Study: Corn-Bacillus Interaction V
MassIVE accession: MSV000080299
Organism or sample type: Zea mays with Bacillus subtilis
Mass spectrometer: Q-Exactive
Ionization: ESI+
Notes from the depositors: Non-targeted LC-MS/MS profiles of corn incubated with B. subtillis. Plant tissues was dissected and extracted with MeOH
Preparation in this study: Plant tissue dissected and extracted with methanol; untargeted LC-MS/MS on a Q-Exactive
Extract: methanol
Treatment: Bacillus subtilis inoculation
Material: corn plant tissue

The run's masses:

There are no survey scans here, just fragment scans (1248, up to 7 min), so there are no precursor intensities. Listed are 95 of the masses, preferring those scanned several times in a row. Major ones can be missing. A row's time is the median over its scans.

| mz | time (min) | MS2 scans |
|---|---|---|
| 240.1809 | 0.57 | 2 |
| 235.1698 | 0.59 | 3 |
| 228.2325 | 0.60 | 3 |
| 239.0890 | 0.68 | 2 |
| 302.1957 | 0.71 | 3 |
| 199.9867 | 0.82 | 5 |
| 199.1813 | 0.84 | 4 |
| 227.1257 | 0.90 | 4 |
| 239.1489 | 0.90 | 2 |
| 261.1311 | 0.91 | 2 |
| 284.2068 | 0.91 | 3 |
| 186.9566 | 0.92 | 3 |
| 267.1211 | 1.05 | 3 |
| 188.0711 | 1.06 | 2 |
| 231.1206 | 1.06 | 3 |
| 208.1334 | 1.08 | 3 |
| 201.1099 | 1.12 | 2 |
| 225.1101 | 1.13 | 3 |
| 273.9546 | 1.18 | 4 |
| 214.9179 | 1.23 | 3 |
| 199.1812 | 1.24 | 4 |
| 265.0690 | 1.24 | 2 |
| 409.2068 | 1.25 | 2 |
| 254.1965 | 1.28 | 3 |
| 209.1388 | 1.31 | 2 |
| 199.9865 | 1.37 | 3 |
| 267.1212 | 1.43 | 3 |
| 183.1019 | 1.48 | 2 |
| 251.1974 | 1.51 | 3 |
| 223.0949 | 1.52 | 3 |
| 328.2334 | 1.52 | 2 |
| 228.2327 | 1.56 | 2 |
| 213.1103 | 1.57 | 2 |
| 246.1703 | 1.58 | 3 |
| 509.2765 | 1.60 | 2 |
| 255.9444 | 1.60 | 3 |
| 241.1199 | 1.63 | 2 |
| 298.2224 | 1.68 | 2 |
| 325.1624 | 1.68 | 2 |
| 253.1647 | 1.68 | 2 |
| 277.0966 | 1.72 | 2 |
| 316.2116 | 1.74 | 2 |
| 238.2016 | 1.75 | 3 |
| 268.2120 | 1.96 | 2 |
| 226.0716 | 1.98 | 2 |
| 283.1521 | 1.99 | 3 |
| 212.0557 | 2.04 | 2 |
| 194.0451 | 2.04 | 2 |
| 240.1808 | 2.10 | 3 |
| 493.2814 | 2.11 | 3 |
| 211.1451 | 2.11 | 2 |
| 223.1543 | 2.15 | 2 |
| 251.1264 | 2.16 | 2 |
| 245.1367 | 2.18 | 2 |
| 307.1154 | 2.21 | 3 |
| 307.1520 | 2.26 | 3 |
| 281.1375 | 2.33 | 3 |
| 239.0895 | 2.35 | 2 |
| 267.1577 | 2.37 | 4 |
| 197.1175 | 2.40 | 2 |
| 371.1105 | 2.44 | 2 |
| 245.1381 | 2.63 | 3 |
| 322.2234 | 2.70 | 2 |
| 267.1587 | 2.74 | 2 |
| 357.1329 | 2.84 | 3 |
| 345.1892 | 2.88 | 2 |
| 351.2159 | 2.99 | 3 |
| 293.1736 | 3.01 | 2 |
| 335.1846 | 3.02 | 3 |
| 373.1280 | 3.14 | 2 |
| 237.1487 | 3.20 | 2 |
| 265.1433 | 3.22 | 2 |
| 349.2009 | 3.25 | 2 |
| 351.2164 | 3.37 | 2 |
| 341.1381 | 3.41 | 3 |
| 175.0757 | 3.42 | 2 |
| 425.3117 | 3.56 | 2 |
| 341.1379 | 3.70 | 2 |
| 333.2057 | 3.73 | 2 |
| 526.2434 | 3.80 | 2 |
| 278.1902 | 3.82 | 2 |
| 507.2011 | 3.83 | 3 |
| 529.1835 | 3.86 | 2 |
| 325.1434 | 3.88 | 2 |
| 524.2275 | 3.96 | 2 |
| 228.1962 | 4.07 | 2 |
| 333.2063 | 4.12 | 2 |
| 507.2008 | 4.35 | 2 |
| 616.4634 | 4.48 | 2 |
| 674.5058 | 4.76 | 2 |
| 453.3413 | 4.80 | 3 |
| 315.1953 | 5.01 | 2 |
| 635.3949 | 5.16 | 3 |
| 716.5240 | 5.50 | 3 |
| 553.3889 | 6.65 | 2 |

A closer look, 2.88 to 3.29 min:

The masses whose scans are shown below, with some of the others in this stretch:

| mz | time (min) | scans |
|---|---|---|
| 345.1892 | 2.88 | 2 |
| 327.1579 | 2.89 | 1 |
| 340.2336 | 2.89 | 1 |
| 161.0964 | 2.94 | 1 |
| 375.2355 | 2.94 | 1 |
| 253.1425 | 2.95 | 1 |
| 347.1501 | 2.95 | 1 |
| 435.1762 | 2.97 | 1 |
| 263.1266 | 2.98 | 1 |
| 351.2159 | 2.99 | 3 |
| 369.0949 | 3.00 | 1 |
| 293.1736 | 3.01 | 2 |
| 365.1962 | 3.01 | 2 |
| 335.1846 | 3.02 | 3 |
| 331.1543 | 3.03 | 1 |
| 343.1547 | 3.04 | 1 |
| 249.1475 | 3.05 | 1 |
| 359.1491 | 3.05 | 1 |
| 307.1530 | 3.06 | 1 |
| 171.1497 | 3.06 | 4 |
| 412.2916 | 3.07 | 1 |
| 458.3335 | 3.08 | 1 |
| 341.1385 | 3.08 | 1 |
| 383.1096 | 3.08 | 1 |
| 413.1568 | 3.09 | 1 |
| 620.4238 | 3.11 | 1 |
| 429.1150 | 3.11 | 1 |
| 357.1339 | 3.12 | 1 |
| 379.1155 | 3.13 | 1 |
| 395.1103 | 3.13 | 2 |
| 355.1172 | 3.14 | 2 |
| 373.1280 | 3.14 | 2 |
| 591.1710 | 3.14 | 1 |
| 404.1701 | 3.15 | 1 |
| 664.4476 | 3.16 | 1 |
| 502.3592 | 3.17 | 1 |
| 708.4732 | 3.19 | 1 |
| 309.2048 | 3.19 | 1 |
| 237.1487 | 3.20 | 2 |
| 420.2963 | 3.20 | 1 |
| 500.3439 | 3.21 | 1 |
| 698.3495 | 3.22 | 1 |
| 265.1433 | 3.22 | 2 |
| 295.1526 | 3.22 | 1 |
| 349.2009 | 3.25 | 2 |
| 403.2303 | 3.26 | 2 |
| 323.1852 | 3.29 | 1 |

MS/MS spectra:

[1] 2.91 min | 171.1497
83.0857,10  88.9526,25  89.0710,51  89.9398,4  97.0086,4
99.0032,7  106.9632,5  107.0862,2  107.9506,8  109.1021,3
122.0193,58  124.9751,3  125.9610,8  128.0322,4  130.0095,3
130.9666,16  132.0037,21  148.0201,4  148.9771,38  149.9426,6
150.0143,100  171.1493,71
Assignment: Ion formula probably C9H19N2O+. The call may need more than this one scan. Much of the strong signal is not assigned to this ion.

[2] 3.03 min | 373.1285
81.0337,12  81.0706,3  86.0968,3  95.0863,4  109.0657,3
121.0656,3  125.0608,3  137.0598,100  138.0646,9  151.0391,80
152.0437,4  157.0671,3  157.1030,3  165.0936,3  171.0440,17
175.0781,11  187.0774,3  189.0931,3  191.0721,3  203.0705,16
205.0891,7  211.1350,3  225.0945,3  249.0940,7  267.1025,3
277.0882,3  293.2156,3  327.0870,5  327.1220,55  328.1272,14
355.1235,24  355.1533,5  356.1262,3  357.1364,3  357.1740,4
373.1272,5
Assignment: Ion C20H21O7+, likely [M+H]+ of C20H20O7; structure open.
Peak assignments:
- m/z 81.0337 C5H5O+
- m/z 137.0598 C8H9O2+
- m/z 151.0391 C8H7O3+
- m/z 171.0440 C11H7O2+
- m/z 203.0705 C12H11O3+
- m/z 327.0870 C18H15O6+
- m/z 327.1220 C19H19O5+
- m/z 373.1272 C20H21O7+ (precursor)

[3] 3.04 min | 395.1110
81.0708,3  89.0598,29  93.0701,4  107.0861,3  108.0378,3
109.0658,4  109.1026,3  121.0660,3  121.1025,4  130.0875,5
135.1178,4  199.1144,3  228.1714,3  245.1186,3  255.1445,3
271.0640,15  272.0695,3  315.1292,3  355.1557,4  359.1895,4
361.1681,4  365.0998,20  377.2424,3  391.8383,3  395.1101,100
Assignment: Appears at about the same time as scan 2, and the two masses fit one molecule, C20H20O7, as [M+H]+ there and [M+Na]+ here. So this ion is probably C20H20NaO7+.
Peak assignments:
- m/z 81.0708 C6H9+
- m/z 89.0598 C4H9O2+
- m/z 93.0701 C7H9+
- m/z 107.0861 C8H11+
- m/z 109.0658 C7H9O+
- m/z 135.1178 C10H15+
- m/z 245.1186 C15H17O3+
- m/z 365.0998 C19H18NaO6+
- m/z 395.1101 C20H20NaO7+ (precursor)

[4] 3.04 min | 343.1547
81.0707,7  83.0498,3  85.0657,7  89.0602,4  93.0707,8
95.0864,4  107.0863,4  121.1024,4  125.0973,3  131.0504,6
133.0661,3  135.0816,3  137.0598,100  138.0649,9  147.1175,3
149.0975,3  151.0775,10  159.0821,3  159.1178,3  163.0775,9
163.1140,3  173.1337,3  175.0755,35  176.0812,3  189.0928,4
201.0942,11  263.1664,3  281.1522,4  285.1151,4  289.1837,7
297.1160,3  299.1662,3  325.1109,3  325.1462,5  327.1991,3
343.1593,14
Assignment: Ion C20H23O5+, likely [M+H]+ of C20H22O5; structure open.
Peak assignments:
- m/z 81.0707 C6H9+
- m/z 85.0657 C5H9O+
- m/z 93.0707 C7H9+
- m/z 137.0598 C8H9O2+
- m/z 175.0755 C11H11O2+

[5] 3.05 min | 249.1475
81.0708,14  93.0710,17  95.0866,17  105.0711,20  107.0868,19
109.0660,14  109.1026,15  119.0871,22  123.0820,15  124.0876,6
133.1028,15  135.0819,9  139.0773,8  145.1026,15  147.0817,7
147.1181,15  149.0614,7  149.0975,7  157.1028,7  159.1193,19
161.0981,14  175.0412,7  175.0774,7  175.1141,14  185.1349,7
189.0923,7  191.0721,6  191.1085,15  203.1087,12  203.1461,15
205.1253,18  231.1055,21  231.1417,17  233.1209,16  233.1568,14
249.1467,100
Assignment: Low-mass fragments fit 81.0708 C6H9+. No formula scored well. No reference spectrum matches.

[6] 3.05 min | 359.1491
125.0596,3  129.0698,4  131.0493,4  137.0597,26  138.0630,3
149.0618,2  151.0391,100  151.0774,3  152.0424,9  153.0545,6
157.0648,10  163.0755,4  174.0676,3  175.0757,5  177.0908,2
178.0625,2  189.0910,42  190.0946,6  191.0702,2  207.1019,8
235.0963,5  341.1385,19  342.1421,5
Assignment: Ion C20H23O6+, likely [M+H]+ of C20H22O6; structure open.
Candidates for C20H22O6 [M+H]+, with the chance of each:
- COc1cc(C(=O)C2COC(c3ccc(O)c(OC)c3)C2C)ccc1O, p=0.04
- COc1cc(CC2COCC2C(=O)c2ccc(O)c(OC)c2)ccc1O, p=0.04
- pinoresinol, COc1cc(C2OCC3C(c4ccc(O)c(OC)c4)OCC23)ccc1O, p=0.03
- none of these, p=0.89
Peak assignments:
- m/z 129.0698 C10H9+
- m/z 137.0597 C8H9O2+
- m/z 151.0391 C8H7O3+
- m/z 153.0545 C8H9O3+
- m/z 157.0648 C11H9O+
- m/z 175.0757 C11H11O2+
- m/z 189.0910 C12H13O2+
- m/z 207.1019 C12H15O3+
- m/z 235.0963 C13H15O4+
- m/z 341.1385 C20H21O5+

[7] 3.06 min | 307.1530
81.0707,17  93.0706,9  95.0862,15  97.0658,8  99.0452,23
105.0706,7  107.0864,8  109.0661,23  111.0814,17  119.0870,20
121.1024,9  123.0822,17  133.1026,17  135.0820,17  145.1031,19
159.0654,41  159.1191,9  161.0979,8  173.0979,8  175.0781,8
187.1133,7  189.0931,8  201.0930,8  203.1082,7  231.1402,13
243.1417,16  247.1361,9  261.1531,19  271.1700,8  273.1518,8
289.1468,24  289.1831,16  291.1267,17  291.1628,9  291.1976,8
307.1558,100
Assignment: Ion formula probably C17H23O5+. A better scan would help confirm this.

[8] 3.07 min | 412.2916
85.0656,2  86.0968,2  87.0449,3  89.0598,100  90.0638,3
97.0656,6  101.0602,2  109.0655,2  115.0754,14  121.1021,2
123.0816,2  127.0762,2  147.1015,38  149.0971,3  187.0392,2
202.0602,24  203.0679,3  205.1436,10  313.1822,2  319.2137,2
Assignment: Low-mass fragments fit 97.0656 C6H9O+, 89.0598 C4H9O2+. Formula candidates: C19H42NO8+, score 0.41. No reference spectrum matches.

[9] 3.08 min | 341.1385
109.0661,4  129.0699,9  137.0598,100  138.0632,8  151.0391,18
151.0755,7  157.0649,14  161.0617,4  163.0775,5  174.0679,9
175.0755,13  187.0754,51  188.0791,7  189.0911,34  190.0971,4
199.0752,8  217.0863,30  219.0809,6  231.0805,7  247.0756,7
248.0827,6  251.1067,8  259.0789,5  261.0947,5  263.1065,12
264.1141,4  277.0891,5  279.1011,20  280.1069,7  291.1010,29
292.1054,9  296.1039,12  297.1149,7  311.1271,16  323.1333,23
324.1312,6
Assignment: Ion formula C20H21O5+; adduct and structure open.
Peak assignments:
- m/z 129.0699 C10H9+
- m/z 137.0598 C8H9O2+
- m/z 151.0391 C8H7O3+
- m/z 151.0755 C9H11O2+
- m/z 157.0649 C11H9O+
- m/z 175.0755 C11H11O2+
- m/z 187.0754 C12H11O2+
- m/z 189.0911 C12H13O2+
- m/z 199.0752 C13H11O2+
- m/z 217.0863 C13H13O3+
- m/z 219.0809 C16H11O+
- m/z 231.0805 C17H11O+
- m/z 247.0756 C17H11O2+
- m/z 251.1067 C17H15O2+
- m/z 263.1065 C18H15O2+
- m/z 279.1011 C18H15O3+
- m/z 291.1010 C19H15O3+
- m/z 296.1039 C18H16O4+•
- m/z 311.1271 C19H19O4+

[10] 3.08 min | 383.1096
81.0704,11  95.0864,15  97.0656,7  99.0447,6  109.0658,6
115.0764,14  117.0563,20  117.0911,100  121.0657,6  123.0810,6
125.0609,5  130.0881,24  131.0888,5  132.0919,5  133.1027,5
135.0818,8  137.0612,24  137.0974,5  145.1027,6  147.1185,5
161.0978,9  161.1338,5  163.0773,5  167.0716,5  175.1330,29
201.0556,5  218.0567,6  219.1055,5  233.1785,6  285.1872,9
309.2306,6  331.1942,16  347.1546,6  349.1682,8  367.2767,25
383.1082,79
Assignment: Ion C19H20NaO7+, likely [M+Na]+ of C19H20O7; structure open. A better scan would help confirm this.
Candidates for C19H20O7 [M+Na]+, with the chance of each:
- Barbatic acid, COc1cc(C)c(C(=O)Oc2cc(C)c(C(=O)O)c(O)c2C)c(O)c1C, p=0.22
- none of these, p=0.78
Peak assignments:
- m/z 81.0704 C6H9+
- m/z 95.0864 C7H11+
- m/z 97.0656 C6H9O+
- m/z 99.0447 C5H7O2+
- m/z 109.0658 C7H9O+
- m/z 115.0764 C6H11O2+
- m/z 117.0911 C6H13O2+
- m/z 121.0657 C8H9O+
- m/z 123.0810 C8H11O+
- m/z 201.0556 C12H9O3+
- m/z 383.1082 C19H20NaO7+ (precursor)

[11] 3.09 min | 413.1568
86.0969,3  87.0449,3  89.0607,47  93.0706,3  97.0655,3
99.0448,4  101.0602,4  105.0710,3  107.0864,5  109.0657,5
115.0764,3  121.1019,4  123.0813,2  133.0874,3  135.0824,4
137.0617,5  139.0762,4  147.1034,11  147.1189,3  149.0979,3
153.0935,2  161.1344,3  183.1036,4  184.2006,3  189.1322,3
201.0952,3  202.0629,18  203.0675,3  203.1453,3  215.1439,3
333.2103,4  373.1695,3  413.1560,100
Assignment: Ion formula probably C21H26NaO7+.
Peak assignments:
- m/z 87.0449 C4H7O2+
- m/z 89.0607 C4H9O2+
- m/z 93.0706 C7H9+
- m/z 97.0655 C6H9O+
- m/z 99.0448 C5H7O2+
- m/z 101.0602 C5H9O2+
- m/z 107.0864 C8H11+
- m/z 109.0657 C7H9O+
- m/z 115.0764 C6H11O2+
- m/z 121.1019 C9H13+
- m/z 123.0813 C8H11O+
- m/z 139.0762 C8H11O2+
- m/z 202.0629 C12H10O3+•
- m/z 215.1439 C15H19O+
- m/z 413.1560 C21H26NaO7+ (precursor)

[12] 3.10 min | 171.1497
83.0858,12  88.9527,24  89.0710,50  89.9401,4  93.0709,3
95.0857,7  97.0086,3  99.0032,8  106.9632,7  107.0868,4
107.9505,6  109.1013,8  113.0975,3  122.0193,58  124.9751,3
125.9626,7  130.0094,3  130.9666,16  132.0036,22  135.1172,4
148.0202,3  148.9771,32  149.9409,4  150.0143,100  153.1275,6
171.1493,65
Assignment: Ion formula probably C9H19N2O+. The call may need more than this one scan. Much of the strong signal is not assigned to this ion.

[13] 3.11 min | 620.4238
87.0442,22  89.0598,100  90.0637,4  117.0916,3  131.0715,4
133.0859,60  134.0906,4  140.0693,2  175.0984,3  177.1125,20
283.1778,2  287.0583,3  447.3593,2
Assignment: Ion formula probably C28H62NO13+.
Peak assignments:
- m/z 87.0442 C4H7O2+
- m/z 89.0598 C4H9O2+
- m/z 133.0859 C6H13O3+
- m/z 177.1125 C8H17O4+

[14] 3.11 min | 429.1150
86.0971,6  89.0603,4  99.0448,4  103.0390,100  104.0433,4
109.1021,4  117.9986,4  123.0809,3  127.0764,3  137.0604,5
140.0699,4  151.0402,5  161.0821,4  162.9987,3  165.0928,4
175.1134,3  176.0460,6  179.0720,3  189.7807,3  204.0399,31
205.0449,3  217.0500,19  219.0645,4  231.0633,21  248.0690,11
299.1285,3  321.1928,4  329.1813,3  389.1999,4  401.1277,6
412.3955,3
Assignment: Low-mass fragments fit 137.0604 C8H9O2+, 103.0390 C4H7O3+, 86.0971 C5H12N+. No formula scored well. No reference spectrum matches.

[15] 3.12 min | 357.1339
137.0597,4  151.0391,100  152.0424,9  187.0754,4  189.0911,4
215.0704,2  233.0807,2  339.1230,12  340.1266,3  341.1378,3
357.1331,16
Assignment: Ion formula C20H21O6+; adduct and structure open.
Peak assignments:
- m/z 137.0597 C8H9O2+
- m/z 151.0391 C8H7O3+
- m/z 187.0754 C12H11O2+
- m/z 339.1230 C20H19O5+
- m/z 357.1331 C20H21O6+ (precursor)

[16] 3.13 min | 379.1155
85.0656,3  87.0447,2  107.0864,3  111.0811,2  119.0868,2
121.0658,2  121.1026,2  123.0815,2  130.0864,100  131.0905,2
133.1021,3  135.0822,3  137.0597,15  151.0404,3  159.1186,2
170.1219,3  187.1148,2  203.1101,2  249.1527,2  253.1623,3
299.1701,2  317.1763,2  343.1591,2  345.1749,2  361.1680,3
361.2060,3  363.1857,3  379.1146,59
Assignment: Ion formula C20H20NaO6+; adduct and structure open. Another ion of the same compound would help confirm this.

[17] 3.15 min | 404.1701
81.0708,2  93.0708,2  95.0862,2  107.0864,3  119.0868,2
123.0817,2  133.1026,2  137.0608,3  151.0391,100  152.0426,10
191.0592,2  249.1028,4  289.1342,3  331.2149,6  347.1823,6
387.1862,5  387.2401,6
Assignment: Ion formula probably C21H26NO7+.
Peak assignments:
- m/z 151.0391 C8H7O3+

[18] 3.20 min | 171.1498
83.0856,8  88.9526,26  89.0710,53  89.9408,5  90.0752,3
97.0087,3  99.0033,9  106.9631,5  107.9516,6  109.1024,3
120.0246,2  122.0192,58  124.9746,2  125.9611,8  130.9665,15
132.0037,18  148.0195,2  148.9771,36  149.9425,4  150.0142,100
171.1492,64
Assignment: Ion formula probably C9H19N2O+. The call may need more than this one scan. Much of the strong signal is not assigned to this ion.

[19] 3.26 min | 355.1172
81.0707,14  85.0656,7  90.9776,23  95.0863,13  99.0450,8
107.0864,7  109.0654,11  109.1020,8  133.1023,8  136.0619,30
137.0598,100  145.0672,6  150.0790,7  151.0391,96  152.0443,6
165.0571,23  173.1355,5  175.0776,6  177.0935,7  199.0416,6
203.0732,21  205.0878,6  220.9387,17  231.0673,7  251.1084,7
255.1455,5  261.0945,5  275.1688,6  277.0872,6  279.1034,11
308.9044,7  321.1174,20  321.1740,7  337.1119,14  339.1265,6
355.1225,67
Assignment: This mass peaks at the same time as that of scan 2, and together they fit one molecule, C20H20O7, as [M+H]+ there and [M+H-H2O]+ here. From this scan alone: Low-mass fragments fit 109.1020 C8H13+, 109.0654 C7H9O+, 107.0864 C8H11+, 99.0450 C5H7O2+, 95.0863 C7H11+, 85.0656 C5H9O+, 81.0707 C6H9+. No formula scored well. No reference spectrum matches.

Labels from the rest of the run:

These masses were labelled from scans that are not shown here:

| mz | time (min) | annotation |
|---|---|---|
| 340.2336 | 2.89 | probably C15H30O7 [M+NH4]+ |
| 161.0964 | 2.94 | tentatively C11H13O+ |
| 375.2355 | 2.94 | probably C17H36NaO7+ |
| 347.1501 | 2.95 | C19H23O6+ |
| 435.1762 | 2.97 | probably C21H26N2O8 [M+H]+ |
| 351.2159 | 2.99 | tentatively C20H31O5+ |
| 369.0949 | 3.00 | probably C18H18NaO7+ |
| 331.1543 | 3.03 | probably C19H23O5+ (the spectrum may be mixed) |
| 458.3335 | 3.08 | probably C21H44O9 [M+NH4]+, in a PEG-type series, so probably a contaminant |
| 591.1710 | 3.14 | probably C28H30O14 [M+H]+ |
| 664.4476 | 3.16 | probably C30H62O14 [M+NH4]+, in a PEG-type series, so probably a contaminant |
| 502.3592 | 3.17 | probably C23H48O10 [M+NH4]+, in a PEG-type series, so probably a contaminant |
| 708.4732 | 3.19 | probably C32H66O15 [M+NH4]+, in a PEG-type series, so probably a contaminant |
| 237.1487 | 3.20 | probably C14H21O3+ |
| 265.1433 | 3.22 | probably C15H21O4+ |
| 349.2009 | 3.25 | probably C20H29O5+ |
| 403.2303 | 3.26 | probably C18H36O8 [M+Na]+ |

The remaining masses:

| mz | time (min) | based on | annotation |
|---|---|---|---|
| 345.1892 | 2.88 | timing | probably [M+Na]+ of the molecule that gives 340.2336 (C15H30O7) |
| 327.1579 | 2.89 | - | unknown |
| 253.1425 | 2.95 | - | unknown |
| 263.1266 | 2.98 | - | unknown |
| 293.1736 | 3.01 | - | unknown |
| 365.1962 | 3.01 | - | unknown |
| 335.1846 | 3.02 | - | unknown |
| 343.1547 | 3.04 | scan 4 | probably C20H22O5 [M+H]+ |
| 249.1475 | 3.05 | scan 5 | unknown |
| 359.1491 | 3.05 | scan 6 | probably C20H22O6 [M+H]+ |
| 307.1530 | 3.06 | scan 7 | tentatively C17H23O5+ |
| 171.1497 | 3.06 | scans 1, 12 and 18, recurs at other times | tentatively C9H19N2O+ (the spectrum may be mixed) (perhaps background, or a peak's tail) |
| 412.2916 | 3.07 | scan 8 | unknown |
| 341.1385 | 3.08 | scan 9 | C20H21O5+ |
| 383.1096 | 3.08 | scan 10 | probably C19H20O7 [M+Na]+ |
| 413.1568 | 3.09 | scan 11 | tentatively C21H26NaO7+ |
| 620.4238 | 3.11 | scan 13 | tentatively C28H62NO13+, in a PEG-type series, so probably a contaminant |
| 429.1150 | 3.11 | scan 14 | unknown |
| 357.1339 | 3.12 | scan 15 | C20H21O6+ |
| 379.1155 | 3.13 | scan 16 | probably C20H20NaO6+ |
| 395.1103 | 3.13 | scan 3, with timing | probably [M+Na]+ of the molecule that gives 373.1280 (C20H20O7) |
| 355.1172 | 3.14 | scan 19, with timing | probably [M+H-H2O]+ of the molecule that gives 373.1280 (C20H20O7) |
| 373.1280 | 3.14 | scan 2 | probably C20H20O7 [M+H]+ |
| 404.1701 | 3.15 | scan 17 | tentatively C21H26NO7+ |
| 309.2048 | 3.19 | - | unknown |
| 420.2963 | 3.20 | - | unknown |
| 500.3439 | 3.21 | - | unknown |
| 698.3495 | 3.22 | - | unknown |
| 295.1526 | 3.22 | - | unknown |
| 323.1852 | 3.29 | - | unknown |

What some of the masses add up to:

- At 2.89 min, 2 masses probably come from one molecule, C15H30O7: 340.2336 [M+NH4]+ and 345.1892 [M+Na]+.
- At 3.14 min, 3 masses probably come from one molecule, C20H20O7: 373.1280 [M+H]+, 395.1103 [M+Na]+ and 355.1172 [M+H-H2O]+.